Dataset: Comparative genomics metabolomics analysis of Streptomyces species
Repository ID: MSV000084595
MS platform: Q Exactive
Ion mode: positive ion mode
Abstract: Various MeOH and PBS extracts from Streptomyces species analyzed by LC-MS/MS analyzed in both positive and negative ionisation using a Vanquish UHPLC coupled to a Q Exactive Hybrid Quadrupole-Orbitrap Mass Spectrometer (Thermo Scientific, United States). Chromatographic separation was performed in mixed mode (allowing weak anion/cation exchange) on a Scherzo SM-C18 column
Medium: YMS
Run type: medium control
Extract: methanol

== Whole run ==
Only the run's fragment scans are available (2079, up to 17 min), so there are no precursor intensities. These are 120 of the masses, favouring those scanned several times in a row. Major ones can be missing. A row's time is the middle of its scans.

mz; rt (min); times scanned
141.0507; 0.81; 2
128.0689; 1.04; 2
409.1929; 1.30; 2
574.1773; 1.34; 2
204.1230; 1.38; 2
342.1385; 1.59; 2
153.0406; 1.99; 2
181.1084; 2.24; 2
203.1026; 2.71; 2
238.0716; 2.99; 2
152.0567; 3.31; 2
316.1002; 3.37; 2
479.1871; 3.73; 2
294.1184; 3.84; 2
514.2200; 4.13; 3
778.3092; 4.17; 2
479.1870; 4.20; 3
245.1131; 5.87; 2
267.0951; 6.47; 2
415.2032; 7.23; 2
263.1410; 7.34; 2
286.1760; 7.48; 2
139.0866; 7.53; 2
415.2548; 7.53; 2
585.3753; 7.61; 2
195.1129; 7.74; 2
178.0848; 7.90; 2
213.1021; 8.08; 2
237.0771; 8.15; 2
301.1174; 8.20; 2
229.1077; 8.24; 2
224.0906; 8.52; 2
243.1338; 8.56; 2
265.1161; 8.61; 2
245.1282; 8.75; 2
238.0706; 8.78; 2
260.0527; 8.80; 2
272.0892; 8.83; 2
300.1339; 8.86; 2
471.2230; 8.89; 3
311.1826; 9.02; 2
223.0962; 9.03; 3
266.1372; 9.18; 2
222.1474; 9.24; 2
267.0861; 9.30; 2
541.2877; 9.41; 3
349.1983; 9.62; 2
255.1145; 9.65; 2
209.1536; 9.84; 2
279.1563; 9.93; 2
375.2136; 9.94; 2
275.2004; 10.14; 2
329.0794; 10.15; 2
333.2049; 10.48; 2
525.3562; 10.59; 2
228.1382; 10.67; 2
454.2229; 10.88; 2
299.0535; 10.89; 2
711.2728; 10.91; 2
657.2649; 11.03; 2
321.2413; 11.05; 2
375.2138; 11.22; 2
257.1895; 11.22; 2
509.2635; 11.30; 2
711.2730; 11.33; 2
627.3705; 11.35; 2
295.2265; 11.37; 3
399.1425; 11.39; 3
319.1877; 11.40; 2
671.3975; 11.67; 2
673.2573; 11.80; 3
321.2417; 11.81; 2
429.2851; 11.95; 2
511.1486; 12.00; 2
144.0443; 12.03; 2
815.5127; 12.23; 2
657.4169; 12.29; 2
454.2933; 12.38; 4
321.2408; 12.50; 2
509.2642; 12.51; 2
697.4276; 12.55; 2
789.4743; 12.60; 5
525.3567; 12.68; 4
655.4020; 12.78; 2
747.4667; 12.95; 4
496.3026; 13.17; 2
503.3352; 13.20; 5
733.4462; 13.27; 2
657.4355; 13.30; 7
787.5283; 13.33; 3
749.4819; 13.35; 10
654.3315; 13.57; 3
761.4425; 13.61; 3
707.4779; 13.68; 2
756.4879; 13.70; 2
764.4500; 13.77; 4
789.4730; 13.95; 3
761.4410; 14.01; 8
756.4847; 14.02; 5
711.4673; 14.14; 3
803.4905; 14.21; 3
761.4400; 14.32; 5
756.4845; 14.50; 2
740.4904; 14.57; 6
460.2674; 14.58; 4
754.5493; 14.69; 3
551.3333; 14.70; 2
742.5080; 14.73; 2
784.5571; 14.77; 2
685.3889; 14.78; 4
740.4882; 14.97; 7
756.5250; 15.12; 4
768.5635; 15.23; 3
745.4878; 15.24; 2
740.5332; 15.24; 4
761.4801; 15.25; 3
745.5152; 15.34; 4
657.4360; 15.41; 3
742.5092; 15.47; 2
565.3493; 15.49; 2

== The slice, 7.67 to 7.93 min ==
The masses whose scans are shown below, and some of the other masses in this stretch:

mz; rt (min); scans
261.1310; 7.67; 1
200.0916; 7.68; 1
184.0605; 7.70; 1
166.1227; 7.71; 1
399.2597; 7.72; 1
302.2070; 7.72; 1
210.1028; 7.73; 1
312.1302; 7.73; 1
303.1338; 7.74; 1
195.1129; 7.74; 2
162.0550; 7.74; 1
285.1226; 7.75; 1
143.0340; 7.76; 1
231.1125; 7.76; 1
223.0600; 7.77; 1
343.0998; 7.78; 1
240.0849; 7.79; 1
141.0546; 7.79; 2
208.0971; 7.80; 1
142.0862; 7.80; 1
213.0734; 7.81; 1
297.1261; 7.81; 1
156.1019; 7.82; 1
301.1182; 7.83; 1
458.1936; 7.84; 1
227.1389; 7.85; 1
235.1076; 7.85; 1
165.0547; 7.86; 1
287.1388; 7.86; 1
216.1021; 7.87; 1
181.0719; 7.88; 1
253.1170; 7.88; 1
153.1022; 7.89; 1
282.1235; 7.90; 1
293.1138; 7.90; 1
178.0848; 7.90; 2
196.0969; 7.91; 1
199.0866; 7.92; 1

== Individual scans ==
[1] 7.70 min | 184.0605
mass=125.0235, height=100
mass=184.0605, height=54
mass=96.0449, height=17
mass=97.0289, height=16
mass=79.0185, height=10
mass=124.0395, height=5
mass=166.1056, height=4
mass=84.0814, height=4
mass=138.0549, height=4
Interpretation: Tentatively 5-(acetamidomethyl)furan-2-carboxylic acid, CC(=O)NCc1ccc(C(=O)O)o1 (C8H9NO4, [M+H]+). Likely class: Furans.
Structure candidates for C8H9NO4 [M+H]+, most likely first:
  64% 5-(acetamidomethyl)furan-2-carboxylic acid, CC(=O)NCc1ccc(C(=O)O)o1
  36% other
Peak formulas, by exact mass:
  184.0605 C8H10NO4+ precursor
  125.0235 C6H5O3+ loss of C2H5NO
  124.0395 C6H6NO2+ loss of C2H4O2
  97.0289 C5H5O2+ loss of C3H5NO2
  96.0449 C5H6NO+ loss of C3H4O3
  79.0185 C5H3O+

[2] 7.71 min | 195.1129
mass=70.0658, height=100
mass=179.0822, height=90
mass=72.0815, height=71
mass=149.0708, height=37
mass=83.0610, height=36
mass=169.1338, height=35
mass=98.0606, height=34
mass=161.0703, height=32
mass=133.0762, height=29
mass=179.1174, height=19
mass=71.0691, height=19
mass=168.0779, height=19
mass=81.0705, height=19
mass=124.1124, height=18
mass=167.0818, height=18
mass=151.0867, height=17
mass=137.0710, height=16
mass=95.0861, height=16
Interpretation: C10H15N2O2+; most likely C10H14N2O2 as [M+H]+. No structure assigned. This scan alone may not settle the call.
Structure candidates for C10H14N2O2 [M+H]+, most likely first:
  16% O=C1C2CCCN2C(=O)C2CCCN12
  84% other
Peak formulas, by exact mass:
  179.0822 C9H11N2O2+ loss of CH4
  167.0818 C8H11N2O2+ loss of C2H4
  161.0703 C9H9N2O+
  151.0867 C8H11N2O+ loss of C2H4O
  149.0708 C8H9N2O+ loss of C2H6O
  137.0710 C7H9N2O+ loss of C3H6O
  133.0762 C8H9N2+ loss of C2H6O2
  124.1124 C8H14N+ loss of C2HNO2
  98.0606 C5H8NO+ loss of C5H7NO
  95.0861 C7H11+
  83.0610 C4H7N2+
  81.0705 C6H9+
  72.0815 C4H10N+
  70.0658 C4H8N+

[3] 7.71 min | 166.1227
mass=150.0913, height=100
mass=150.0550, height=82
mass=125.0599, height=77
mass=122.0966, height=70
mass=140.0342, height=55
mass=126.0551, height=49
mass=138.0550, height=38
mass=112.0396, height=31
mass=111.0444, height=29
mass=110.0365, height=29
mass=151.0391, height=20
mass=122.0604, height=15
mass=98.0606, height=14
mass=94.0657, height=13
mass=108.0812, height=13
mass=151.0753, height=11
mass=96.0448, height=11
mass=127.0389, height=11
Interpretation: Ion formula probably C10H16NO+. Much of the strong signal is not assigned to this ion.

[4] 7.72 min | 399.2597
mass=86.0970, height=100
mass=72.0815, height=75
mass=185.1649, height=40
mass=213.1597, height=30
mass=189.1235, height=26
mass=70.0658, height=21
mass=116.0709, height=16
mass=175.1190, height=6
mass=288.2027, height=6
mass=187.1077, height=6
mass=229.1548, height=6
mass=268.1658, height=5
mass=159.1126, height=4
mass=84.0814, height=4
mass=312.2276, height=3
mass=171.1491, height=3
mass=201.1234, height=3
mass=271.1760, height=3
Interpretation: C19H35N4O5+; most likely C19H34N4O5 as [M+H]+. No structure assigned. This scan alone may not settle the call.
Peak formulas, by exact mass:
  268.1658 C13H22N3O3+
  229.1548 C11H21N2O3+
  213.1597 C11H21N2O2+
  189.1235 C8H17N2O3+
  187.1077 C8H15N2O3+
  185.1649 C10H21N2O+
  175.1190 C6H15N4O2+
  159.1126 C7H15N2O2+
  116.0709 C5H10NO2+
  86.0970 C5H12N+
  72.0815 C4H10N+
  70.0658 C4H8N+

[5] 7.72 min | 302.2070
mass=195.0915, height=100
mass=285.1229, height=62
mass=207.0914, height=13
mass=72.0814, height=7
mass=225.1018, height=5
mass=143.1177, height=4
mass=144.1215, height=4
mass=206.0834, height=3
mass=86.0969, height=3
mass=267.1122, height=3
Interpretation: C14H28N3O4+; most likely C14H27N3O4 as [M+H]+. No structure assigned. Much of the strong signal is not assigned to this ion.

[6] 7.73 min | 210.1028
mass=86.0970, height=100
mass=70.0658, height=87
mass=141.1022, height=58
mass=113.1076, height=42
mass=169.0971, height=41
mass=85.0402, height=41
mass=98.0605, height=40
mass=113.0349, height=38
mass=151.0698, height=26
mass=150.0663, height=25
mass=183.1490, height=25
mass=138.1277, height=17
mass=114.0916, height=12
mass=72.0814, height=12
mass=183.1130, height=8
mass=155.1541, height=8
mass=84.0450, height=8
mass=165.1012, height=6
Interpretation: Fragments with one fitting formula: 86.0970 C5H12N+. Commonly read as 86.0970 (leucine or isoleucine immonium), though other structures fit.

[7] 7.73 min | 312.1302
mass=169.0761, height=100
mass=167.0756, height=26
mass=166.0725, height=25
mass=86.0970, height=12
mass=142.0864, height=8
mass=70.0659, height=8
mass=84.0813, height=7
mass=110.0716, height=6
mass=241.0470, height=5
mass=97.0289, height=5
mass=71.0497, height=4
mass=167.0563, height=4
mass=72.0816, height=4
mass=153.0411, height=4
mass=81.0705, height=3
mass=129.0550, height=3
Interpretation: Ion formula probably C12H18N5O5+.
Peak formulas, by exact mass:
  169.0761 C11H9N2+
  167.0563 C6H7N4O2+
  166.0725 C6H8N5O+
  153.0411 C5H5N4O2+
  142.0864 C7H12NO2+
  110.0716 C5H8N3+
  97.0289 C5H5O2+
  86.0970 C5H12N+
  84.0813 C5H10N+
  72.0816 C4H10N+
  71.0497 C4H7O+
  70.0659 C4H8N+

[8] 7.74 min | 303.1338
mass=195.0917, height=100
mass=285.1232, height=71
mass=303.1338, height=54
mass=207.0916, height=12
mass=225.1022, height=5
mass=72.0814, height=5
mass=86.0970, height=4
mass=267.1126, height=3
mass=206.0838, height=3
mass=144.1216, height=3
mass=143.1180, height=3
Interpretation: Tentatively Aspergillspin B, OCC(O)C(O)CC(O)c1nccc2c1[nH]c1ccccc12 (C16H18N2O4, [M+H]+).
Structure candidates for C16H18N2O4 [M+H]+, most likely first:
  61% Aspergillspin B, OCC(O)C(O)CC(O)c1nccc2c1[nH]c1ccccc12
  39% other
Peak formulas, by exact mass:
  303.1338 C16H19N2O4+ precursor
  285.1232 C16H17N2O3+ loss of H2O
  225.1022 C14H13N2O+ loss of C2H6O3
  207.0916 C14H11N2+
  195.0917 C13H11N2+
  72.0814 C4H10N+

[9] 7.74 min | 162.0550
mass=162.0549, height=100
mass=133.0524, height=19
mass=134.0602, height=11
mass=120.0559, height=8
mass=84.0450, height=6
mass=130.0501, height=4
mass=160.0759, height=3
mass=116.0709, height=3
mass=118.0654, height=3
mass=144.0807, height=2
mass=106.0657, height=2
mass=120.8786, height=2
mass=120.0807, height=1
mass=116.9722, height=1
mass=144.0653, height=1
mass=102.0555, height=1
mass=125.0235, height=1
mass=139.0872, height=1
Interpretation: Ion formula probably C9H8NO2+.
Peak formulas, by exact mass:
  162.0549 C9H8NO2+ precursor
  134.0602 C8H8NO+ loss of CO
  133.0524 C8H7NO+•
  118.0654 C8H8N+ loss of CO2
  106.0657 C7H8N+ loss of C2O2

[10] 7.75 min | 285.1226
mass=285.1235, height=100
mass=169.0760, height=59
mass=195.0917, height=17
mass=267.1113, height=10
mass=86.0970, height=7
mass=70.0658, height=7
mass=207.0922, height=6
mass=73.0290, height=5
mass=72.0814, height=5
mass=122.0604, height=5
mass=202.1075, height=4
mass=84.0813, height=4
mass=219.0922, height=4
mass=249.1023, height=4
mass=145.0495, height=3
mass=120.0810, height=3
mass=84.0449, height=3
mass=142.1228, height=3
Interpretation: Appears at about the same time as scan 8, and the two masses fit one molecule, C16H18N2O4, as [M+H]+ there and [M+H-H2O]+ here. So this ion is probably C16H17N2O3+.
Structure candidates for C16H16N2O3 [M+H]+, most likely first:
  12% 4-benzo[g]quinoxalin-3-ylbutane-1,2,3-triol, OCC(O)C(O)Cc1cnc2cc3ccccc3cc2n1
  12% 5-(9H-pyrido[3,4-b]indol-1-yl)pent-4-ene-1,2,3-triol, OCC(O)C(O)C=Cc1nccc2c1[nH]c1ccccc12
  76% other
Peak formulas, by exact mass:
  285.1235 C16H17N2O3+ precursor
  249.1023 C16H13N2O+ loss of 2 H2O
  219.0922 C15H11N2+
  207.0922 C14H11N2+ loss of C2H6O3
  195.0917 C13H11N2+ loss of C3H6O3
  169.0760 C11H9N2+
  122.0604 C7H8NO+
  120.0810 C8H10N+
  84.0813 C5H10N+
  84.0449 C4H6NO+
  73.0290 C3H5O2+
  72.0814 C4H10N+
  70.0658 C4H8N+

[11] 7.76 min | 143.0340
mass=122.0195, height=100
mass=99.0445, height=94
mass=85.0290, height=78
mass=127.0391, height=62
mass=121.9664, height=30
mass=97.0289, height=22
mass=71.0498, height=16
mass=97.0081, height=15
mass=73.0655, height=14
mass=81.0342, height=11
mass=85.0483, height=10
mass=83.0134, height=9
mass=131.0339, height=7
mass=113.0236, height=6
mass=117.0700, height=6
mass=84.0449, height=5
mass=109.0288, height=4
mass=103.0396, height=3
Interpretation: Ion formula C6H7O4+; adduct and structure open.

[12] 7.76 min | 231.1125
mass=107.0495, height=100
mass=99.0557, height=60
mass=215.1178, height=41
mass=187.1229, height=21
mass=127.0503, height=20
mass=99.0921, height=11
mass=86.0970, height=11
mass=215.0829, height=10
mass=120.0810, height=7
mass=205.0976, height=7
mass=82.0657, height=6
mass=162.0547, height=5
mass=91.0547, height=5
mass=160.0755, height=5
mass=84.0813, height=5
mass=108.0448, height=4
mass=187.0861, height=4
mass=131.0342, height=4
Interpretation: Ion formula probably C13H15N2O2+. This spectrum alone may not be enough to confirm it.
Structure candidates for C13H14N2O2 [M+H]+, most likely first:
  11% N-[(4-hydroxyphenyl)methyl]-1-methylpyrrole-2-carboxamide, Cn1cccc1C(=O)NCc1ccc(O)cc1
  89% other
Peak formulas, by exact mass:
  205.0976 C11H13N2O2+ loss of C2H2
  187.1229 C12H15N2+ loss of CO2
  162.0547 C9H8NO2+ loss of C4H7N
  160.0755 C10H10NO+ loss of C3H5NO
  127.0503 C5H7N2O2+
  120.0810 C8H10N+
  108.0448 C6H6NO+
  107.0495 C7H7O+
  99.0921 C5H11N2+
  99.0557 C4H7N2O+
  91.0547 C7H7+
  84.0813 C5H10N+
  82.0657 C5H8N+

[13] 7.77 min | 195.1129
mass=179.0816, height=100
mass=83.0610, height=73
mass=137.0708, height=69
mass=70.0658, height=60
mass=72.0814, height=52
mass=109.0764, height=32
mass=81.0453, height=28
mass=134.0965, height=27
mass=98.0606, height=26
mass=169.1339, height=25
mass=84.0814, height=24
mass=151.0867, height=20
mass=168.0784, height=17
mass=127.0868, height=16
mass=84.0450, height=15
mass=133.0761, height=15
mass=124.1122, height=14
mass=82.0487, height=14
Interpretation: Ion formula C10H15N2O2+; adduct and structure open. This scan alone may not settle the call.
Peak formulas, by exact mass:
  179.0816 C9H11N2O2+ loss of CH4
  151.0867 C8H11N2O+ loss of C2H4O
  137.0708 C7H9N2O+ loss of C3H6O
  134.0965 C9H12N+ loss of CH3NO2
  133.0761 C8H9N2+ loss of C2H6O2
  127.0868 C6H11N2O+ loss of C4H4O
  124.1122 C8H14N+ loss of C2HNO2
  109.0764 C6H9N2+ loss of C4H6O2
  98.0606 C5H8NO+ loss of C5H7NO
  84.0814 C5H10N+
  84.0450 C4H6NO+
  83.0610 C4H7N2+
  81.0453 C4H5N2+
  72.0814 C4H10N+
  70.0658 C4H8N+

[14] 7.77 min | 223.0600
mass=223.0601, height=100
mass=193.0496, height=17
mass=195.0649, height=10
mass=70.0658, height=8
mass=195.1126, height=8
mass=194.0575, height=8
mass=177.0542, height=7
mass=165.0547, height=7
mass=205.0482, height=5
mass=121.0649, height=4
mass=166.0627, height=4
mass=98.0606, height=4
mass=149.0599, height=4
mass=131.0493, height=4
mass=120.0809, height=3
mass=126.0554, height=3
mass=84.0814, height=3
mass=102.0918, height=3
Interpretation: Precursor loses CO to 195.0649, CH2O to 193.0496, CH2O2 to 177.0542, C2H2O3 to 149.0599. Fragments with one fitting formula: 121.0649 C8H9O+.

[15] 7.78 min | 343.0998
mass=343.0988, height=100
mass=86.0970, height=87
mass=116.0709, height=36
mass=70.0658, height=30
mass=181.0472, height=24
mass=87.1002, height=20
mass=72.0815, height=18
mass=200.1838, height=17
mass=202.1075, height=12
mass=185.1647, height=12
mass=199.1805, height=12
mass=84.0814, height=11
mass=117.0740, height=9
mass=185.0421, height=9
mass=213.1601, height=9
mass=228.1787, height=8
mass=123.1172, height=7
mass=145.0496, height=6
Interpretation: Precursor loses C6H10O5 to 181.0472. Fragments with one fitting formula: 145.0496 C6H9O4+, 123.1172 C9H15+, 116.0709 C5H10NO2+, 86.0970 C5H12N+, 84.0814 C5H10N+. Commonly read as 86.0970 (leucine or isoleucine immonium), though other structures fit.

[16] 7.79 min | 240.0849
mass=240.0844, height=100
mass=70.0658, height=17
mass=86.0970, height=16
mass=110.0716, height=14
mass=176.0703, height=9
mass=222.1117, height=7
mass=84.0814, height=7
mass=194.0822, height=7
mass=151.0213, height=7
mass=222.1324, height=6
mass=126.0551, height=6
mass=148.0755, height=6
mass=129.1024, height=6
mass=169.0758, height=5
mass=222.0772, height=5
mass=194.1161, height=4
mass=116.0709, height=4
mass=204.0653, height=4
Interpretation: Precursor loses 2 H2O to 204.0653, CH2O2 + H2O to 176.0703. Fragments with one fitting formula: 148.0755 C9H10NO+, 126.0551 C6H8NO2+, 116.0709 C5H10NO2+, 110.0716 C5H8N3+, 86.0970 C5H12N+, 84.0814 C5H10N+. Commonly read as 110.0716 (histidine immonium), 86.0970 (leucine or isoleucine immonium), 84.0814 (lysine or pipecolate immonium), though other structures fit.

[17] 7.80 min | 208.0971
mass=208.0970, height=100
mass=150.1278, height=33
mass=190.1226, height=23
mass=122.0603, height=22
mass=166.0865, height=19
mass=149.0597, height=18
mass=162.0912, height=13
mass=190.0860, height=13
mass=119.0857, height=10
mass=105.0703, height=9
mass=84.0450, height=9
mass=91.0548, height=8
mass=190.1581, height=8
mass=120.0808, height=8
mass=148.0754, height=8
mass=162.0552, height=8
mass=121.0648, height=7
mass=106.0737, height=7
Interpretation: Ion formula probably C11H14NO3+.
Peak formulas, by exact mass:
  208.0970 C11H14NO3+ precursor
  190.0860 C11H12NO2+ loss of H2O
  166.0865 C9H12NO2+ loss of C2H2O
  162.0912 C10H12NO+ loss of CH2O2
  162.0552 C9H8NO2+ loss of C2H6O
  149.0597 C9H9O2+ loss of C2H5NO
  148.0754 C9H10NO+ loss of C2H4O2
  122.0603 C7H8NO+ loss of C4H6O2
  121.0648 C8H9O+ loss of C3H5NO2
  120.0808 C8H10N+ loss of C3H4O3
  119.0857 C9H11+ loss of C2H3NO3
  105.0703 C8H9+
  91.0548 C7H7+
  84.0450 C4H6NO+

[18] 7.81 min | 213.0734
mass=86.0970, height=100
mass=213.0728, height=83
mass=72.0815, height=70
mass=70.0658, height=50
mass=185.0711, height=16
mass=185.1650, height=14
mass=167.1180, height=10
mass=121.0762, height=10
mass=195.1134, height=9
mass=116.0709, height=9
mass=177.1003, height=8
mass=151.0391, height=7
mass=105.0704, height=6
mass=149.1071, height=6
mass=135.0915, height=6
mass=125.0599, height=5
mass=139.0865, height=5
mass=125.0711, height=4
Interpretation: Fragments with one fitting formula: 121.0762 C7H9N2+.

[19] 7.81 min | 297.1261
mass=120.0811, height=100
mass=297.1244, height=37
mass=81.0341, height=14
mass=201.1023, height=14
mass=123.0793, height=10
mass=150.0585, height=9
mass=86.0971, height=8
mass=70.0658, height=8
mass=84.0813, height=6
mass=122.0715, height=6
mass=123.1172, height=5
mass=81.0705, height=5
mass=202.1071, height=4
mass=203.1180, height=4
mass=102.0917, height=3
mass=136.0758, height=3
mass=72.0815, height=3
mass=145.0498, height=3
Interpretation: [M+H]+ of C14H20N2O3S; probably H-Phe-Met-OH, CSCCC(NC(=O)C(N)Cc1ccccc1)C(=O)O or a near isomer.
Peak formulas, by exact mass:
  297.1244 C14H21N2O3S+ precursor
  201.1023 C12H13N2O+
  150.0585 C5H12NO2S+
  123.1172 C9H15+
  120.0811 C8H10N+
  86.0971 C5H12N+
  84.0813 C5H10N+
  81.0705 C6H9+
  81.0341 C5H5O+
  70.0658 C4H8N+

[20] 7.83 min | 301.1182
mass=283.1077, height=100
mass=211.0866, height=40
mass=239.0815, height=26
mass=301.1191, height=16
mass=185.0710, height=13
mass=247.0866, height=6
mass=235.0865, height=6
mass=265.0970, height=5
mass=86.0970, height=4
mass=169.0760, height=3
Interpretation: Tentatively 3,4,5-trihydroxy-1-(9H-pyrido[3,4-b]indol-1-yl)pentan-1-one, O=C(CC(O)C(O)CO)c1nccc2c1[nH]c1ccccc12 (C16H16N2O4, [M+H]+).
Structure candidates for C16H16N2O4 [M+H]+, most likely first:
  64% 3,4,5-trihydroxy-1-(9H-pyrido[3,4-b]indol-1-yl)pentan-1-one, O=C(CC(O)C(O)CO)c1nccc2c1[nH]c1ccccc12
  3% 3,4,5-trihydroxy-2-(9H-pyrido[3,4-b]indol-1-yl)pentanal, O=CC(c1nccc2c1[nH]c1ccccc12)C(O)C(O)CO
  33% other
Peak formulas, by exact mass:
  301.1191 C16H17N2O4+ precursor
  283.1077 C16H15N2O3+ loss of H2O
  265.0970 C16H13N2O2+ loss of 2 H2O
  247.0866 C16H11N2O+ loss of 3 H2O
  239.0815 C14H11N2O2+ loss of C2H6O2
  235.0865 C15H11N2O+
  211.0866 C13H11N2O+ loss of C3H6O3
  185.0710 C11H9N2O+

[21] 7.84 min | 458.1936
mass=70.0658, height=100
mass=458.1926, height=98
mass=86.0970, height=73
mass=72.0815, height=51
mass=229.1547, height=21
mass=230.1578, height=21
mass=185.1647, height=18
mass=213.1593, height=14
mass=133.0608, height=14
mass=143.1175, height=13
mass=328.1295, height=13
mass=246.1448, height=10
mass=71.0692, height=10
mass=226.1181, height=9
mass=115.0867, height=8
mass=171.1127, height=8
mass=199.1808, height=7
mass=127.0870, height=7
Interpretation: Fragments with one fitting formula: 171.1127 C8H15N2O2+, 127.0870 C6H11N2O+, 115.0867 C5H11N2O+, 86.0970 C5H12N+. Commonly read as 86.0970 (leucine or isoleucine immonium), though other structures fit.

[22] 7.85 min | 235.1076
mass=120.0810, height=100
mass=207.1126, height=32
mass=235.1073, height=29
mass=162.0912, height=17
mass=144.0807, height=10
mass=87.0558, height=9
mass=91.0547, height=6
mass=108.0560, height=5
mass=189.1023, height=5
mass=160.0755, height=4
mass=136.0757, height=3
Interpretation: [M+H]+ of C12H14N2O3; a weak lead is CYCLO(-PHE-SER), O=C1NC(Cc2ccccc2)C(=O)NC1CO or something close to it.
Peak formulas, by exact mass:
  235.1073 C12H15N2O3+ precursor
  207.1126 C11H15N2O2+ loss of CO
  189.1023 C11H13N2O+ loss of CH2O2
  162.0912 C10H12NO+ loss of C2H3NO2
  160.0755 C10H10NO+ loss of C2H5NO2
  144.0807 C10H10N+ loss of C2H5NO3
  120.0810 C8H10N+
  91.0547 C7H7+
  87.0558 C3H7N2O+

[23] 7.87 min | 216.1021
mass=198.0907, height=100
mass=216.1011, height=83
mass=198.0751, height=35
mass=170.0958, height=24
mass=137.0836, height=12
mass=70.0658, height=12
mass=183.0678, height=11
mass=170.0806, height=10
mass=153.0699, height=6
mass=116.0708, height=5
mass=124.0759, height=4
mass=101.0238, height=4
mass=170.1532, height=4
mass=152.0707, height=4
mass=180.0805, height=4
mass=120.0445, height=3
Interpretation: C13H14NO2+; most likely C13H13NO2 as [M+H]+. No structure assigned.
Peak formulas, by exact mass:
  216.1011 C13H14NO2+ precursor
  198.0907 C13H12NO+ loss of H2O
  183.0678 C12H9NO+•
  170.0958 C12H12N+ loss of CH2O2
  153.0699 C12H9+ loss of CH5NO2
  137.0836 C8H11NO+•
  124.0759 C7H10NO+ loss of C6H4O
  116.0708 C5H10NO2+
  70.0658 C4H8N+

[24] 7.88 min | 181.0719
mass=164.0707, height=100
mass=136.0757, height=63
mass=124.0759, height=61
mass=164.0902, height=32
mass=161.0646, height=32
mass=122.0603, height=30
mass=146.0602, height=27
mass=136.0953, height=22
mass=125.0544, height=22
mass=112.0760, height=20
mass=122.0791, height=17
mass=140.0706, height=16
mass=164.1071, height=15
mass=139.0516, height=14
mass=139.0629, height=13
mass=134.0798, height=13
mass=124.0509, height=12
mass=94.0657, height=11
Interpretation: Ion formula probably C7H9N4O2+.

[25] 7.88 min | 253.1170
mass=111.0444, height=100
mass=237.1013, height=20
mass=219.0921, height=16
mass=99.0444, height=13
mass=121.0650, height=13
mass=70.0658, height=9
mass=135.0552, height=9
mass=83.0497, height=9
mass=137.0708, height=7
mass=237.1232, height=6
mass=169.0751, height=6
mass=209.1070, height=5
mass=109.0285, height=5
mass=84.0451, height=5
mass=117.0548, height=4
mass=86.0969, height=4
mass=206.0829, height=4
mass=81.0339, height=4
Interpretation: Fragments with one fitting formula: 137.0708 C7H9N2O+, 121.0650 C8H9O+, 111.0444 C6H7O2+, 109.0285 C6H5O2+, 99.0444 C5H7O2+, 83.0497 C5H7O+.

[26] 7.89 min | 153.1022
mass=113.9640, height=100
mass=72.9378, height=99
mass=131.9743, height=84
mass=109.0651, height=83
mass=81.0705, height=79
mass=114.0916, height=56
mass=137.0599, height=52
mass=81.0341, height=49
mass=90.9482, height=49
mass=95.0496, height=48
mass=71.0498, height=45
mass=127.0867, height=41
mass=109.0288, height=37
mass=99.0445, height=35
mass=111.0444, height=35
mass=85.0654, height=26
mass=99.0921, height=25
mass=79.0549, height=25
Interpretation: Ion formula C8H13N2O+; adduct and structure open. This scan alone may not settle the call. Much of the strong signal is not assigned to this ion.

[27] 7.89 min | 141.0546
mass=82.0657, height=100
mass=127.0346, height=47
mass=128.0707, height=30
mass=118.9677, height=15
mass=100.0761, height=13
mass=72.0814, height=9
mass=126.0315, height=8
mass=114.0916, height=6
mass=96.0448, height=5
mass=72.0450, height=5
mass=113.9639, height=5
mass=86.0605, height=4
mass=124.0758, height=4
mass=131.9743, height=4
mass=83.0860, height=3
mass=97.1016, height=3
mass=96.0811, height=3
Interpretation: Ion formula probably C7H9O3+. This scan alone may not settle the call. Much of the strong signal is not assigned to this ion.

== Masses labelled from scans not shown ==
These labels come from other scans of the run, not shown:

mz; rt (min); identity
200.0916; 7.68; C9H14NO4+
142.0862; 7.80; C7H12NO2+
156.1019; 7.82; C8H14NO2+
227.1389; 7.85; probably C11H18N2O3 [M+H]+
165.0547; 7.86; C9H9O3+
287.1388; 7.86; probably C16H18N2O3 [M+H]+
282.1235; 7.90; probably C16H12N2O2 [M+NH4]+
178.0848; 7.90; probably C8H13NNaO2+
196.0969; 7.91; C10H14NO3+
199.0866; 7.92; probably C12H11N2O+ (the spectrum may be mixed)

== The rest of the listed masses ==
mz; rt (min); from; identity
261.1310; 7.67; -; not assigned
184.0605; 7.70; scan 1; tentatively 5-(acetamidomethyl)furan-2-carboxylic acid, C8H9NO4 [M+H]+
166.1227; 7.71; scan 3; tentatively C10H16NO+ (the spectrum may be mixed)
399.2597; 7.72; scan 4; probably C19H34N4O5 [M+H]+
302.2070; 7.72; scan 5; probably C14H27N3O4 [M+H]+ (the spectrum may be mixed)
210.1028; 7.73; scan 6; not assigned
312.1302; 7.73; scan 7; tentatively C12H18N5O5+
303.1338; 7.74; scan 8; tentatively Aspergillspin B, C16H18N2O4 [M+H]+
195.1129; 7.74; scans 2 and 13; probably C10H14N2O2 [M+H]+
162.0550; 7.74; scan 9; tentatively C9H8NO2+
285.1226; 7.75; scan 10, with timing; probably [M+H-H2O]+ of the molecule that gives 303.1338 (tentatively Aspergillspin B)
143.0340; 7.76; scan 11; probably C6H7O4+
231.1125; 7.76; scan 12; tentatively C13H15N2O2+
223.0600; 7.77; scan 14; not assigned
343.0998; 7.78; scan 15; not assigned
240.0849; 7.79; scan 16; not assigned
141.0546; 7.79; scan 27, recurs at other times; tentatively C7H9O3+ (the spectrum may be mixed) (perhaps background, or a peak's tail)
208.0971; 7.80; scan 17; tentatively C11H14NO3+
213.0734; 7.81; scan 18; not assigned
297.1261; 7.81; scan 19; likely H-Phe-Met-OH or an isomer, C14H20N2O3S [M+H]+
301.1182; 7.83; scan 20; tentatively 3,4,5-trihydroxy-1-(9H-pyrido[3,4-b]indol-1-yl)pentan-1-one, C16H16N2O4 [M+H]+
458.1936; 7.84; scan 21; not assigned
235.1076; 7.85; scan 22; tentatively CYCLO(-PHE-SER) or an isomer, C12H14N2O3 [M+H]+
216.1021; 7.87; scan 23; probably C13H13NO2 [M+H]+
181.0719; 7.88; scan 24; tentatively C7H9N4O2+
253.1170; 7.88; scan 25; not assigned
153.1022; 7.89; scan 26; probably C8H13N2O+ (the spectrum may be mixed)
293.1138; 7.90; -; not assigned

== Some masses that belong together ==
- At 7.74 min, 2 masses probably come from one molecule, tentatively Aspergillspin B (C16H18N2O4): 303.1338 [M+H]+ and 285.1226 [M+H-H2O]+.